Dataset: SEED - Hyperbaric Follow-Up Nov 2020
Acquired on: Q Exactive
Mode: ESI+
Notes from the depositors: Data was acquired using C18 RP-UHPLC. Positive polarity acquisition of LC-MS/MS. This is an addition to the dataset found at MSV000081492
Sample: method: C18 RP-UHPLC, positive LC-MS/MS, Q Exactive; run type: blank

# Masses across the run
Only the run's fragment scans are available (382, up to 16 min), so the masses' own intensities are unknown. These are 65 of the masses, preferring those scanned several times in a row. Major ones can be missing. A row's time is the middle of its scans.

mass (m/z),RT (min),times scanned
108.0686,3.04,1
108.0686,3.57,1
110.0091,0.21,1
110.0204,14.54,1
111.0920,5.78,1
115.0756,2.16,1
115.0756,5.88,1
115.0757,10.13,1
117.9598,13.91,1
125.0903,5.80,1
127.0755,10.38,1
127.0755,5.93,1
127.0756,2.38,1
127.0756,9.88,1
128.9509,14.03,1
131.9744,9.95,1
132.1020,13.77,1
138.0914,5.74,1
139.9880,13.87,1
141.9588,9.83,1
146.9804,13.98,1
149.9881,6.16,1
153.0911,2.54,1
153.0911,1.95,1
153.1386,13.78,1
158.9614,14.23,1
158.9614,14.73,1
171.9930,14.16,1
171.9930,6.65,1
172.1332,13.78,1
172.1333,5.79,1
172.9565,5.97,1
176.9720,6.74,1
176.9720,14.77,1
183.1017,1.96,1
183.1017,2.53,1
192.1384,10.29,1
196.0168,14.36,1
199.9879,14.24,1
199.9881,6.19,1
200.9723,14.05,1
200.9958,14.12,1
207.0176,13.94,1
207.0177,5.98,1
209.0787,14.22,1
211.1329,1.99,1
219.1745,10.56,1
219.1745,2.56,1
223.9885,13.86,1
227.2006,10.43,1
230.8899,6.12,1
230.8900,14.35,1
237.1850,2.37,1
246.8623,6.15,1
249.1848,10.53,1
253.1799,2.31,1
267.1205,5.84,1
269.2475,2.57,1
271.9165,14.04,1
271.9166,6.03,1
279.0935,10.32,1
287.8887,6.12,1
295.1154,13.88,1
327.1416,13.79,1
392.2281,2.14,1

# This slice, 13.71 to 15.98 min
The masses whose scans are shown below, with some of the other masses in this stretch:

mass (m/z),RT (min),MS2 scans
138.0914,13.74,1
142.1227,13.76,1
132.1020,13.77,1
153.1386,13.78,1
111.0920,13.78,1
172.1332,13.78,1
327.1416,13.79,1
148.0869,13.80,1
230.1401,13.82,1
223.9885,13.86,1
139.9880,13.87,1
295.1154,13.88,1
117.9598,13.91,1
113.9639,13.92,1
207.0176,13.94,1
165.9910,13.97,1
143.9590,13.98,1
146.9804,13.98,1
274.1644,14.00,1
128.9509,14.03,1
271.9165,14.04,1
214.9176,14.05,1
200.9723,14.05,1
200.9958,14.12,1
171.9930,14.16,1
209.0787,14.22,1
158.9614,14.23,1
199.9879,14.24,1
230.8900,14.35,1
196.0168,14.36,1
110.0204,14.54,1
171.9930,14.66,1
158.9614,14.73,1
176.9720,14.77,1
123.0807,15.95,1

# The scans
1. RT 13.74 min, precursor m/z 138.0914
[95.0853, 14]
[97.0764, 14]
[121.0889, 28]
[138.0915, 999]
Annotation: Ion C8H12NO+, likely [M+H]+ of C8H11NO; structure open.
Annotated peaks: 95.0853 C7H11+ (HNCO lost); 121.0889 C8H11N+•; 138.0915 precursor

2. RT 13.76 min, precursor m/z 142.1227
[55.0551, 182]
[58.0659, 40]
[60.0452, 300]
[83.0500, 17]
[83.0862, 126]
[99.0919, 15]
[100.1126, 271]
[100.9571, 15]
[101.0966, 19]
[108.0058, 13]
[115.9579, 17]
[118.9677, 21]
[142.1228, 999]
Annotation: Ion formula C8H16NO+; adduct and structure open.
Annotated peaks: 55.0551 C4H7+ (C4H9NO lost); 58.0659 C3H8N+ (C5H8O lost); 60.0452 C2H6NO+ (C6H10 lost); 83.0500 C5H7O+ (C3H9N lost); 83.0862 C6H11+ (C2H5NO lost); 100.1126 C6H14N+ (C2H2O lost); 101.0966 C6H13O+ (C2H3N lost); 142.1228 precursor

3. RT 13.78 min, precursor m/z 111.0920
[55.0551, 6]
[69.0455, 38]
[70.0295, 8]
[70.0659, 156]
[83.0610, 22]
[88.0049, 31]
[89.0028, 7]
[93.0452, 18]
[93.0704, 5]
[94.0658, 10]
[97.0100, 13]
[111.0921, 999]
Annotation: Ion formula C6H11N2+; adduct and structure open.
Annotated peaks: 69.0455 C3H5N2+ (C3H6 lost); 70.0659 C4H8N+ (C2H3N lost); 83.0610 C4H7N2+ (C2H4 lost); 94.0658 C6H8N+ (NH3 lost); 111.0921 precursor

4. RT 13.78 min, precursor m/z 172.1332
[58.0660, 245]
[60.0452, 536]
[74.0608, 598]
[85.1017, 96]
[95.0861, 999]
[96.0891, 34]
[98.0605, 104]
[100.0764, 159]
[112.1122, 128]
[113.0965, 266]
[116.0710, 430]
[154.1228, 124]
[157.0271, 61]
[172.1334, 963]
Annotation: Ion formula C9H18NO2+; adduct and structure open.
Annotated peaks: 58.0660 C3H8N+; 60.0452 C2H6NO+; 74.0608 C3H8NO+ (C6H10O lost); 85.1017 C6H13+ (C3H5NO2 lost); 95.0861 C7H11+ (C2H7NO2 lost); 98.0605 C5H8NO+ (C4H10O lost); 100.0764 C5H10NO+ (C4H8O lost); 112.1122 C7H14N+ (C2H4O2 lost); 113.0965 C7H13O+ (C2H5NO lost); 116.0710 C5H10NO2+ (C4H8 lost); 154.1228 C9H16NO+ (H2O lost); 172.1334 precursor

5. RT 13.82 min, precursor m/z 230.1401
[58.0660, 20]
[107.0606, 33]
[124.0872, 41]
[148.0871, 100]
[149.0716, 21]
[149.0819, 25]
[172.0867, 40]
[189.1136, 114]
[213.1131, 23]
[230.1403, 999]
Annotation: Ion formula C12H16N5+; adduct and structure open. Class: Diazines.
Annotated peaks: 58.0660 C3H8N+; 107.0606 C6H7N2+; 124.0872 C6H10N3+; 148.0871 C8H10N3+ (C4H6N2 lost); 149.0819 C7H9N4+ (C5H7N lost); 172.0867 C10H10N3+ (C2H6N2 lost); 189.1136 C10H13N4+ (C2H3N lost); 213.1131 C12H13N4+ (NH3 lost); 230.1403 precursor

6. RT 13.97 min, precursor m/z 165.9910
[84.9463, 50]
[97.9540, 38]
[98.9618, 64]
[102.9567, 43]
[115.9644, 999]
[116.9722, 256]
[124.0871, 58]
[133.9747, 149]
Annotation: Reads as inorganic or metal-containing ion.

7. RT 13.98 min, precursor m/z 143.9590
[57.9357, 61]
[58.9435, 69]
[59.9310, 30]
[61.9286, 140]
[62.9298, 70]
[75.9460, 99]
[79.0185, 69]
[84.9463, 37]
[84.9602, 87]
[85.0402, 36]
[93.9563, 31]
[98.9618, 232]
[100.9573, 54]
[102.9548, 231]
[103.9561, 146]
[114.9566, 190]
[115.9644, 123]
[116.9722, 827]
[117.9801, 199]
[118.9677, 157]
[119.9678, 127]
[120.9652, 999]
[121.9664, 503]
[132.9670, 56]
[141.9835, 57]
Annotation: Reads as inorganic or metal-containing ion.

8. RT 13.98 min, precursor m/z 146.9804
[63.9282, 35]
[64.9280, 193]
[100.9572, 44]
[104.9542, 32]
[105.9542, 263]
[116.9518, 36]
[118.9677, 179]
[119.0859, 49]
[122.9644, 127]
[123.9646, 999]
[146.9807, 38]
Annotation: Reads as inorganic or metal-containing ion.

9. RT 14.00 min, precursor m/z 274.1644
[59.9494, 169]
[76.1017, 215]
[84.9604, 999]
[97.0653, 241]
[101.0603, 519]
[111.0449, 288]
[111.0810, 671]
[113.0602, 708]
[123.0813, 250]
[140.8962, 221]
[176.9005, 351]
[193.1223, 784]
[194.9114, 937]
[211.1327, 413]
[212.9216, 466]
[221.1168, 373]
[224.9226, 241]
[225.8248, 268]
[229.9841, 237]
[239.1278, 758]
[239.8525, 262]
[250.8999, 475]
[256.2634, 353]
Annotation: Precursor loses H2O + NH3 to 239.1278. By mass alone: 123.0813 C8H11O+, 113.0602 C6H9O2+, 111.0810 C7H11O+, 101.0603 C5H9O2+, 97.0653 C6H9O+. Formula: undetermined. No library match.

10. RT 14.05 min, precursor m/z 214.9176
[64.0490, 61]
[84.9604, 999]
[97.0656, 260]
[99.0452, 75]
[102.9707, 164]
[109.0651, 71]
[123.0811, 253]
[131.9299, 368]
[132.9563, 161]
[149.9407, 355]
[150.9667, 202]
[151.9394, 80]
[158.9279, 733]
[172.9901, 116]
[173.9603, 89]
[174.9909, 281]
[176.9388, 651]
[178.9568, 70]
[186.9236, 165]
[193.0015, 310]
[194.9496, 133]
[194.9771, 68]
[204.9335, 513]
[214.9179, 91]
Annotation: Reads as inorganic or metal-containing ion.

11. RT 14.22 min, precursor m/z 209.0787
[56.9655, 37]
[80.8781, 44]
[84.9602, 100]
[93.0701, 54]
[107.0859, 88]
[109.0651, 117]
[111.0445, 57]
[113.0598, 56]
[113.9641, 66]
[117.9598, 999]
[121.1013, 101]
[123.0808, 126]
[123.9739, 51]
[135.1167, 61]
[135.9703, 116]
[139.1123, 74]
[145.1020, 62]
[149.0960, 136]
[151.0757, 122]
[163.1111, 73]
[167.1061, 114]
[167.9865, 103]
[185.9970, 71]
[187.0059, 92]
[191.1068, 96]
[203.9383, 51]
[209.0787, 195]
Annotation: Ion formula probably C9H14NaO4+. May be an in-source fragment. Some main peaks are unassigned, so the spectrum may be mixed.

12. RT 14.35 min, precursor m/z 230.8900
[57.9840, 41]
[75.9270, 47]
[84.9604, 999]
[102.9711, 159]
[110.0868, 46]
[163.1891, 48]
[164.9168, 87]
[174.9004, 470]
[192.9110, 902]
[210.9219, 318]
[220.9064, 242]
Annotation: Reads as inorganic or metal-containing ion.

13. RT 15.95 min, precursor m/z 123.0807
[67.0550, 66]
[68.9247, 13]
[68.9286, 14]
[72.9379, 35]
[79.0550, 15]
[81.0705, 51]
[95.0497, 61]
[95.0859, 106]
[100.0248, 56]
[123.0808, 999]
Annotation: Ion C8H11O+, likely [M+H]+ of C8H10O; structure open.
Structure candidates for C8H10O [M+H]+, most likely first: 4-Ethylphenol, CCc1ccc(O)cc1 3%; 1-Phenylethanol, CC(O)c1ccccc1 3%; 2-Ethylphenol, CCc1ccccc1O 3%; 2-Methylbenzyl alcohol, Cc1ccccc1CO 3%; not listed 88%
Annotated peaks: 67.0550 C5H7+ (C3H4O lost); 79.0550 C6H7+ (C2H4O lost); 81.0705 C6H9+ (C2H2O lost); 95.0497 C6H7O+ (C2H4 lost); 95.0859 C7H11+ (CO lost); 123.0808 precursor

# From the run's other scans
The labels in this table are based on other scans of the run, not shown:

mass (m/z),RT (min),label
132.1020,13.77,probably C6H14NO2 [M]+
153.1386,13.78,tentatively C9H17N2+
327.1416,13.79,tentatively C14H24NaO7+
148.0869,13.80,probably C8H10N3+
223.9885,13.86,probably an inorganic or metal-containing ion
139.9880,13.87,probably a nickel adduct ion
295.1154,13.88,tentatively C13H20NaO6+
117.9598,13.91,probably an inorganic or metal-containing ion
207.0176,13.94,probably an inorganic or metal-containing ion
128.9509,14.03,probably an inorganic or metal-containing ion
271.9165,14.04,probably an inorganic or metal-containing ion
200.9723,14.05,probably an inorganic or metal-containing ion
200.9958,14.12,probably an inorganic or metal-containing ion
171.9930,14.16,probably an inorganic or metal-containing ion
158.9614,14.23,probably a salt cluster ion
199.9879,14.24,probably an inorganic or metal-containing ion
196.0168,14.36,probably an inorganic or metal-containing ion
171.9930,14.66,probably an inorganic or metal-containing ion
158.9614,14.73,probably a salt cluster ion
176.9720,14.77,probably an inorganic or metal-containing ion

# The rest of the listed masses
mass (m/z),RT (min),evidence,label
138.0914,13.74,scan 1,probably C8H11NO [M+H]+
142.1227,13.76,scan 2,C8H16NO+
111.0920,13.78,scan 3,C6H11N2+
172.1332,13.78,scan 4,C9H18NO2+
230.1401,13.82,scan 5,C12H16N5+
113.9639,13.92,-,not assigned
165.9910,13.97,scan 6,probably an inorganic or metal-containing ion
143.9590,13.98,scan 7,probably an inorganic or metal-containing ion
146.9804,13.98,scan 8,probably an inorganic or metal-containing ion
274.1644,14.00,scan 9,not assigned
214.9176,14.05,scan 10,probably an inorganic or metal-containing ion
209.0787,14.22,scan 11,tentatively C9H14NaO4+ (the spectrum may be mixed)
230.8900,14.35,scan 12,probably an inorganic or metal-containing ion
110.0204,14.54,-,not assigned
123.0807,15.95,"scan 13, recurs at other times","probably C8H10O [M+H]+ (perhaps background, or a peak's tail)"